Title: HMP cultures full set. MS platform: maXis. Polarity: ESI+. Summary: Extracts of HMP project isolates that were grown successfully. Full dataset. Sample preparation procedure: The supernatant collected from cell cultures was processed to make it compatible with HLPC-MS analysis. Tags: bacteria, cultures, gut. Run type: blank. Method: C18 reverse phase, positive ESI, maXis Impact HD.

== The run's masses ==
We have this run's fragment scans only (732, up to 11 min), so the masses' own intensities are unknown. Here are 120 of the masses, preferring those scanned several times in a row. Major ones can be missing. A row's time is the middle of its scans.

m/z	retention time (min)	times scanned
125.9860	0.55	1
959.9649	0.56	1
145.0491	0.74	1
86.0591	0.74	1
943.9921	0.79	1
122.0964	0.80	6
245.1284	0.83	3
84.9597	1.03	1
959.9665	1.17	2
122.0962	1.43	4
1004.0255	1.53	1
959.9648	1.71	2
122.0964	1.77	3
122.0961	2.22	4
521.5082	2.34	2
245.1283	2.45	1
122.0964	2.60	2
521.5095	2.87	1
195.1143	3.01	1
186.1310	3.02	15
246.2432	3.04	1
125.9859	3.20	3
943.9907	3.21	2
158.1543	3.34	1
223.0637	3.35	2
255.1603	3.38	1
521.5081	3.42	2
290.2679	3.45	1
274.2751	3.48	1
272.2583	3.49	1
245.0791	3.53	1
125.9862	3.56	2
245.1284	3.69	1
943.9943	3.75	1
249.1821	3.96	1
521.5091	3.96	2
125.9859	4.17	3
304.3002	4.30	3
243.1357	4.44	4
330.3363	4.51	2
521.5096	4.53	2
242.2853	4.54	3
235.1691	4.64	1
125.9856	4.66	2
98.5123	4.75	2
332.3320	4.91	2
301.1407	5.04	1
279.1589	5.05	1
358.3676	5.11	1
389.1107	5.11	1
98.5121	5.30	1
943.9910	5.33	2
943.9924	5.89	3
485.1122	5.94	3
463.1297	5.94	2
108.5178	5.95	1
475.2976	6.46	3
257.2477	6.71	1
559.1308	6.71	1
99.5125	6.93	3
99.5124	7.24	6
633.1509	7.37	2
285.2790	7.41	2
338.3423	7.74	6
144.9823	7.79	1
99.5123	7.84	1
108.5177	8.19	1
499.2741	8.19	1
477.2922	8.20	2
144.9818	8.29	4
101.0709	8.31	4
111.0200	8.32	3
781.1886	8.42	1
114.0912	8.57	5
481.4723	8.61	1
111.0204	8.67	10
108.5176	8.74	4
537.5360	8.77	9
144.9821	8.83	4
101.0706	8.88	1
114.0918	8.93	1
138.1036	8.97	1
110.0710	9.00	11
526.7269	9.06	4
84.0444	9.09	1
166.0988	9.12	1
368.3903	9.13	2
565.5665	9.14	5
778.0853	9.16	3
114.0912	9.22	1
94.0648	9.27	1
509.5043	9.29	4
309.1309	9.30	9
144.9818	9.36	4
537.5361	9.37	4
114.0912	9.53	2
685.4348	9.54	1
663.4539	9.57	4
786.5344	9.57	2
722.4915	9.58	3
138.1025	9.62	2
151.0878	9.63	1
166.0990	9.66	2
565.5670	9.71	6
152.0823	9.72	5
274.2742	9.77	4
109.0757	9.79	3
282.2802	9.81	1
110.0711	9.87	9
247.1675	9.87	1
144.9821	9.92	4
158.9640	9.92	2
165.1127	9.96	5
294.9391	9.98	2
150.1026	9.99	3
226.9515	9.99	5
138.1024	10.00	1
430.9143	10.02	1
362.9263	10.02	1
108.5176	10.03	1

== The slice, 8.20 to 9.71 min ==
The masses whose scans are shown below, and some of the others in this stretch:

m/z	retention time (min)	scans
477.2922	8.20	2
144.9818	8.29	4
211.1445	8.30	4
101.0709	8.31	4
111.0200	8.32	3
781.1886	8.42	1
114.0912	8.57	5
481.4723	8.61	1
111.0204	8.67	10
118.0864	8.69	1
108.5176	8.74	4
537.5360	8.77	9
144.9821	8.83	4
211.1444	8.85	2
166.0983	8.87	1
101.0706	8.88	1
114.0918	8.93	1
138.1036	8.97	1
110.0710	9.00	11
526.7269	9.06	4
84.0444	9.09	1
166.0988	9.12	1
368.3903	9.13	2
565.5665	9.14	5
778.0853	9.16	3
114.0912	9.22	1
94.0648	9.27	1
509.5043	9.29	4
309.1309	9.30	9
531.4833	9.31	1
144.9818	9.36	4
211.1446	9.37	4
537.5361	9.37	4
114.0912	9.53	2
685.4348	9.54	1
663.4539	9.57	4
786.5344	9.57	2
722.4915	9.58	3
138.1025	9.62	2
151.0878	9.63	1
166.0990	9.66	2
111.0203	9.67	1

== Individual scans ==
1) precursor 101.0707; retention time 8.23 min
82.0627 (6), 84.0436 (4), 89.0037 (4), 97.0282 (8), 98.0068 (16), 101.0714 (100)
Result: C4H9N2O+; most likely C4H8N2O as [M+H]+. No structure assigned.

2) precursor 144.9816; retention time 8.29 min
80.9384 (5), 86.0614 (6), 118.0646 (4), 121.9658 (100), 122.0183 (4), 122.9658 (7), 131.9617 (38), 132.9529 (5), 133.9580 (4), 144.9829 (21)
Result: Likely inorganic or metal-containing ion.

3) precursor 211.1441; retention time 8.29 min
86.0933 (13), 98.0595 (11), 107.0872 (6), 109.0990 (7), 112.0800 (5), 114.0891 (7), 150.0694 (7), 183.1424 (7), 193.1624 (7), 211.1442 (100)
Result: Tentative composition C11H19N2O2+.

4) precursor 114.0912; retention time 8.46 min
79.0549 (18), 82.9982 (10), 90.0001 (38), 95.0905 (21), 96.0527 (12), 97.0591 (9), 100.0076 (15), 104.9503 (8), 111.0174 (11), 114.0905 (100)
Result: Tentative composition C6H12NO+.

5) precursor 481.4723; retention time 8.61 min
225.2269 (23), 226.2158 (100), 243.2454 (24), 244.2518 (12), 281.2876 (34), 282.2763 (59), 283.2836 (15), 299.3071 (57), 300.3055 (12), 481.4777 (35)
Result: Ranked ion formulas (unconfirmed): C30H61N2O2+, score 0.68. The first would be C30H60N2O2 as [M+H]+. If C30H61N2O2+: assigned product ions: 299.3071 C18H39N2O+, 282.2763 C18H36NO+, 226.2158 C14H28NO+.

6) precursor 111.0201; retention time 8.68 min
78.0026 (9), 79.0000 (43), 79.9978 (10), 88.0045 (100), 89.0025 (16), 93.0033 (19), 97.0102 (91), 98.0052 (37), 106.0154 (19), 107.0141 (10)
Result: Tentative composition C2H8O3P+. This scan alone may not settle the call. Some main peaks are unassigned, so the spectrum may be mixed.

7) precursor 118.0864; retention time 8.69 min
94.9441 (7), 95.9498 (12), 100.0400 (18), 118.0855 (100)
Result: Tentative composition C5H12NO2+.

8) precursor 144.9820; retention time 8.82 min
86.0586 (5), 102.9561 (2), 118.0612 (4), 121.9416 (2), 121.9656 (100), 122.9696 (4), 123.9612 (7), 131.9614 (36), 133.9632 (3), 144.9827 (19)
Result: Likely inorganic or metal-containing ion.

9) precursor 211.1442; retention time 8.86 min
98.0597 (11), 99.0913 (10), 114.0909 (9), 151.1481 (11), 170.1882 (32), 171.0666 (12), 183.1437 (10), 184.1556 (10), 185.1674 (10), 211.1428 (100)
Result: Tentative composition C11H19N2O2+.

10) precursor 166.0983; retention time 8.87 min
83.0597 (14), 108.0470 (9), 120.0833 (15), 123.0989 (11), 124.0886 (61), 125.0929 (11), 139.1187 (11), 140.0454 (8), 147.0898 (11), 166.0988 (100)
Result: Ranked ion formulas (unconfirmed): C8H12N3O+, score 0.26. Losses from the precursor: C2H2O to 124.0886. Fragments with one fitting formula: 83.0597 C4H7N2+.

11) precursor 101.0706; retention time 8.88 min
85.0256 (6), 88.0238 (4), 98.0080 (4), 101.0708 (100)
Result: Tentative composition C4H9N2O+.

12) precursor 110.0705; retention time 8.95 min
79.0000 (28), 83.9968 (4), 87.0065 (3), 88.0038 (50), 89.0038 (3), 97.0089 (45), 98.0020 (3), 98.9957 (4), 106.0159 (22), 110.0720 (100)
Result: C5H8N3+; most likely C5H7N3 as [M+H]+. No structure assigned.

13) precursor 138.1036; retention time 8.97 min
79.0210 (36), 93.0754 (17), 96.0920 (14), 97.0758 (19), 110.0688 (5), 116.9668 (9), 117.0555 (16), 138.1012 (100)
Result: Tentative composition C7H12N3+. This scan alone may not settle the call.

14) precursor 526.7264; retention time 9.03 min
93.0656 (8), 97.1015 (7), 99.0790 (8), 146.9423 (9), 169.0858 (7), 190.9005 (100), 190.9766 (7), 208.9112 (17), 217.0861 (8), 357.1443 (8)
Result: Likely inorganic or metal-containing ion. This scan alone may not settle the call.

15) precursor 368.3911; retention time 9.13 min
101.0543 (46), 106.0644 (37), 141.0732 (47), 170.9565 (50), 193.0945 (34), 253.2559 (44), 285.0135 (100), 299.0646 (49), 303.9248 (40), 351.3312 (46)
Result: Fragments with one fitting formula: 106.0644 C7H8N+.

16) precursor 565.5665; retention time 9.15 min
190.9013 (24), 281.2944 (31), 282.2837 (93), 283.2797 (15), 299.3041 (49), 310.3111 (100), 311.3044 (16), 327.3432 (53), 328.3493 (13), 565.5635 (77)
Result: C36H73N2O2+; most likely C36H72N2O2 as [M+H]+. No structure assigned.

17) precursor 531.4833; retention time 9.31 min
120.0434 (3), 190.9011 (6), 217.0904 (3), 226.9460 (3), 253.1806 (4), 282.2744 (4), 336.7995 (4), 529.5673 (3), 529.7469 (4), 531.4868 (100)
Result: The ion is C32H64N2NaO2+. Another ion of the same compound would help confirm this.

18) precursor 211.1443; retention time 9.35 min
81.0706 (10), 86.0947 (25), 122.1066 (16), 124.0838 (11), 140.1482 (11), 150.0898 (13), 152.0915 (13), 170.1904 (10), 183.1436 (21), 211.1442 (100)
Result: C11H19N2O2+; most likely C11H18N2O2 as [M+H]+. No structure assigned.

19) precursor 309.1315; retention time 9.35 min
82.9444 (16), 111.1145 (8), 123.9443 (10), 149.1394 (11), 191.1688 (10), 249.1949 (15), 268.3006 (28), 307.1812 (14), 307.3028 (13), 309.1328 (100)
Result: Fragments with one fitting formula: 149.1394 C5H17N4O+.

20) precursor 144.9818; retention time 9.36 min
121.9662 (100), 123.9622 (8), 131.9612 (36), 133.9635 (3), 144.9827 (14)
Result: Likely inorganic or metal-containing ion.

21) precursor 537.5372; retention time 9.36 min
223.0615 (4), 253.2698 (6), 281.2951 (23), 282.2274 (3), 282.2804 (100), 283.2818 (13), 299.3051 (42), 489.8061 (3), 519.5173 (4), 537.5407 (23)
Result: [M+H]+ of C34H68N2O2; a weak lead is N-[2-(hexadecanoylamino)ethyl]hexadecanamide, CCCCCCCCCCCCCCCC(=O)NCCNC(=O)CCCCCCCCCCCCCCC or something close to it.
Chance of each structure for C34H68N2O2 [M+H]+:
N-[2-(hexadecanoylamino)ethyl]hexadecanamide, CCCCCCCCCCCCCCCC(=O)NCCNC(=O)CCCCCCCCCCCCCCC, p=0.40
something else, p=0.60
Assigned peaks:
m/z 299.3051 C18H39N2O+
m/z 282.2804 C18H36NO+
m/z 281.2951 C18H37N2+

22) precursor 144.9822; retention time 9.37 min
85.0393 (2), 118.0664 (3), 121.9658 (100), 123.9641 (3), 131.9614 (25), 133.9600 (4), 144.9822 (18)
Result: Likely inorganic or metal-containing ion.

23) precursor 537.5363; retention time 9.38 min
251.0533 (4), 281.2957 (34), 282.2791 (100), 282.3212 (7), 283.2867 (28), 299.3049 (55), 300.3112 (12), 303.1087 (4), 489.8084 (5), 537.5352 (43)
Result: [M+H]+ of C34H68N2O2; a weak lead is N-[2-(hexadecanoylamino)ethyl]hexadecanamide, CCCCCCCCCCCCCCCC(=O)NCCNC(=O)CCCCCCCCCCCCCCC or something close to it. Likely class: Fatty Acyls.
Assigned peaks:
m/z 537.5352 C34H69N2O2+ (precursor)
m/z 299.3049 C18H39N2O+
m/z 282.2791 C18H36NO+
m/z 281.2957 C18H37N2+

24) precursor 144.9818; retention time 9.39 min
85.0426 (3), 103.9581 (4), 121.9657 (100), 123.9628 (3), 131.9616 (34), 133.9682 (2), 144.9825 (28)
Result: Likely inorganic or metal-containing ion.

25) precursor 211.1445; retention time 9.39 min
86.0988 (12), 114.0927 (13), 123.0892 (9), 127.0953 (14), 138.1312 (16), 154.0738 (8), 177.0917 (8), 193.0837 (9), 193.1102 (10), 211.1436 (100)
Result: Tentative composition C11H19N2O2+.

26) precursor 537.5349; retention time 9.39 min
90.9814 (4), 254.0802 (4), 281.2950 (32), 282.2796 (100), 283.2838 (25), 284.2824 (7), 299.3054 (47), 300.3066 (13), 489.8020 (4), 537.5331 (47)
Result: C34H69N2O2+; most likely C34H68N2O2 as [M+H]+. No structure assigned. This scan alone may not settle the call.
Chance of each structure for C34H68N2O2 [M+H]+:
N-[2-(hexadecanoylamino)ethyl]hexadecanamide, CCCCCCCCCCCCCCCC(=O)NCCNC(=O)CCCCCCCCCCCCCCC, p=0.21
2-hexyl-N-[2-(2-hexyldecanoylamino)ethyl]decanamide, CCCCCCCCC(CCCCCC)C(=O)NCCNC(=O)C(CCCCCC)CCCCCCCC, p=0.03
something else, p=0.76
Assigned peaks:
m/z 537.5331 C34H69N2O2+ (precursor)
m/z 299.3054 C18H39N2O+
m/z 282.2796 C18H36NO+
m/z 281.2950 C18H37N2+

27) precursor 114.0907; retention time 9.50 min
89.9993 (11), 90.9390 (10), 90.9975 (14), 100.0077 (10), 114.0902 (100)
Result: Tentative composition C6H12NO+. This scan alone may not settle the call.

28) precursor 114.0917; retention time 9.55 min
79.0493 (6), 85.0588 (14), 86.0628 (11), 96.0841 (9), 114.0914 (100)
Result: Tentative composition C6H12NO+.

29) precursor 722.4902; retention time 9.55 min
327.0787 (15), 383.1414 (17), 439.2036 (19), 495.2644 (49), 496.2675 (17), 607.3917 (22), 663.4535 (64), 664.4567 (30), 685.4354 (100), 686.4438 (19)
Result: Tentative composition C44H69NO5P+.
Assigned peaks:
m/z 686.4438 C44H63O4P+•
m/z 663.4535 C42H64O4P+ (C2H5NO lost)
m/z 607.3917 C38H56O4P+
m/z 495.2644 C30H40O4P+
m/z 439.2036 C26H32O4P+

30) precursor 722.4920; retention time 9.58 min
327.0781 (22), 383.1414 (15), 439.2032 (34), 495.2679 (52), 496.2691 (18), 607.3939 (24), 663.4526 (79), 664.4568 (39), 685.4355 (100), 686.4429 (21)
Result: Tentative composition C44H69NO5P+.
Assigned peaks:
m/z 686.4429 C44H63O4P+•
m/z 663.4526 C42H64O4P+ (C2H5NO lost)
m/z 495.2679 C30H40O4P+
m/z 439.2032 C26H32O4P+

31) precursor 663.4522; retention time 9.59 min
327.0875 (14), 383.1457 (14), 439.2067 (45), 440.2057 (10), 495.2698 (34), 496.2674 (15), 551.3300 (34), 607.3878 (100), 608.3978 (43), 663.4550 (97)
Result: Tentative composition C42H64O4P+. This scan alone may not settle the call.
Chance of each structure for C42H63O4P [M+H]+:
Tris(2,4-di-tert-butylphenyl)phosphate, CC(C)(C)c1ccc(OP(=O)(Oc2ccc(C(C)(C)C)cc2C(C)(C)C)Oc2ccc(C(C)(C)C)cc2C(C)(C)C)c(C(C)(C)C)c1, p=0.12
tris(2,6-ditert-butylphenyl) phosphate, CC(C)(C)c1cccc(C(C)(C)C)c1OP(=O)(Oc1c(C(C)(C)C)cccc1C(C)(C)C)Oc1c(C(C)(C)C)cccc1C(C)(C)C, p=0.03
something else, p=0.85
Assigned peaks:
m/z 663.4550 C42H64O4P+ (precursor)
m/z 608.3978 C38H57O4P+•
m/z 607.3878 C38H56O4P+ (C4H8 lost)
m/z 551.3300 C34H48O4P+

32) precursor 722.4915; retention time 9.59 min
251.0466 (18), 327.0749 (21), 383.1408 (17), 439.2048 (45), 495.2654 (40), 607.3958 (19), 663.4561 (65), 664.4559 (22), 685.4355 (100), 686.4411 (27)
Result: Tentative composition C44H69NO5P+.
Assigned peaks:
m/z 664.4559 C42H65O4P+•
m/z 663.4561 C42H64O4P+ (C2H5NO lost)
m/z 495.2654 C30H40O4P+
m/z 439.2048 C26H32O4P+
m/z 327.0749 C18H16O4P+

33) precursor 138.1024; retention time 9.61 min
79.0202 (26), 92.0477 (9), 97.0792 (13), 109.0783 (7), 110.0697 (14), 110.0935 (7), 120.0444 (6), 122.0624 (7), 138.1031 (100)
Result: Tentative composition C7H12N3+.

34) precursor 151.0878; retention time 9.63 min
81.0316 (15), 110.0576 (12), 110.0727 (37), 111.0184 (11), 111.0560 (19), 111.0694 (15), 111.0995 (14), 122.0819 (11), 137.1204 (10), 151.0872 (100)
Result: Tentative composition C8H11N2O+. This scan alone may not settle the call.

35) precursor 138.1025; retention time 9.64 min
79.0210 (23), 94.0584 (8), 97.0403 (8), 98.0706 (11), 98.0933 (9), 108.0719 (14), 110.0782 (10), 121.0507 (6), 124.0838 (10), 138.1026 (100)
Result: The ion is C7H12N3+. This scan alone may not settle the call.

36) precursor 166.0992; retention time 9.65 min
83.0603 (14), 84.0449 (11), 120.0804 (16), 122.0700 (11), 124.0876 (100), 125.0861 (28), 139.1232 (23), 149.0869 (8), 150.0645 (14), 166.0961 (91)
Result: Losses from the precursor: C2H2O to 124.0876. Fragments with one fitting formula: 84.0449 C4H6NO+, 83.0603 C4H7N2+.

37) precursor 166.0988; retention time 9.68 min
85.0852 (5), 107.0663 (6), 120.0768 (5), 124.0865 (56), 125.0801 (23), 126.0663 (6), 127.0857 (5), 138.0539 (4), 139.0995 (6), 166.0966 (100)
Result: C8H12N3O+; most likely C8H11N3O as [M+H]+. No structure assigned. This scan alone may not settle the call.
Chance of each structure for C8H11N3O [M+H]+:
N-(2,5-dimethylpyrimidin-4-yl)acetamide, CC(=O)Nc1nc(C)ncc1C (in silico), p=0.07
CC(=O)Nc1cnc(C)nc1C (in silico), p=0.03
CC(=O)Nc1nc(C)cnc1C (in silico), p=0.03
something else, p=0.87
Assigned peaks:
m/z 166.0966 C8H12N3O+ (precursor)
m/z 126.0663 C5H8N3O+ (C3H4 lost)
m/z 124.0865 C6H10N3+ (C2H2O lost)

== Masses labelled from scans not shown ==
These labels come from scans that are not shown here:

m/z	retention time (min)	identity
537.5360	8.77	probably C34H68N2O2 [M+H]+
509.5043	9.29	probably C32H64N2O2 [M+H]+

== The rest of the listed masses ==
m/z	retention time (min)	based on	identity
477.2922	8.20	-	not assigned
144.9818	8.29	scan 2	probably an inorganic or metal-containing ion
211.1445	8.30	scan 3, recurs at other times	tentatively C11H19N2O2+ (perhaps background, or a peak's tail)
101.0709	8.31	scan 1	probably C4H8N2O [M+H]+
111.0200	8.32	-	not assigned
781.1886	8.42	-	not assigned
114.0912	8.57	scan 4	tentatively C6H12NO+
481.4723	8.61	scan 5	not assigned
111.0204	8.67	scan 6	tentatively C2H8O3P+ (the spectrum may be mixed)
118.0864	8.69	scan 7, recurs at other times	tentatively C5H12NO2+ (perhaps background, or a peak's tail)
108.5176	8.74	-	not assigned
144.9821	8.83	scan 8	probably an inorganic or metal-containing ion
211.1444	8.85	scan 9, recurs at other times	tentatively C11H19N2O2+ (perhaps background, or a peak's tail)
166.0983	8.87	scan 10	not assigned
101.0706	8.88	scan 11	tentatively C4H9N2O+
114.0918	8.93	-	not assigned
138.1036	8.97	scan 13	tentatively C7H12N3+
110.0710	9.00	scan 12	probably C5H7N3 [M+H]+
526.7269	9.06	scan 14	probably an inorganic or metal-containing ion
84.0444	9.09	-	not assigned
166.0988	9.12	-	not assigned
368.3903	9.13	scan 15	not assigned
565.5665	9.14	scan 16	probably C36H72N2O2 [M+H]+
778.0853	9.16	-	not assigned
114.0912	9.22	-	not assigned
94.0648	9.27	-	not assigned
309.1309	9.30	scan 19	not assigned
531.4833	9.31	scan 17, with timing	probably [M+Na]+ of the molecule that gives 509.5043 (C32H64N2O2)
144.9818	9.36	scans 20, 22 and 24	probably an inorganic or metal-containing ion
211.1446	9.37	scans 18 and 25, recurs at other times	probably C11H18N2O2 [M+H]+ (perhaps background, or a peak's tail)
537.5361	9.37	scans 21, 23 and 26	tentatively N-[2-(hexadecanoylamino)ethyl]hexadecanamide or an isomer, C34H68N2O2 [M+H]+, usually a lab contaminant
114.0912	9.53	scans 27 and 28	tentatively C6H12NO+
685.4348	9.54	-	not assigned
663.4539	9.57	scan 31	tentatively C42H64O4P+
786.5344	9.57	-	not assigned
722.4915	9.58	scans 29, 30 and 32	tentatively C44H69NO5P+
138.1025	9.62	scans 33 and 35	tentatively C7H12N3+
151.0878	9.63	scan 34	tentatively C8H11N2O+
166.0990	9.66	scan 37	probably C8H11N3O [M+H]+
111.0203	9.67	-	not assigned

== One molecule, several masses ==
- At 9.29 min, 2 masses probably come from one molecule, C32H64N2O2: 509.5043 [M+H]+ and 531.4833 [M+Na]+.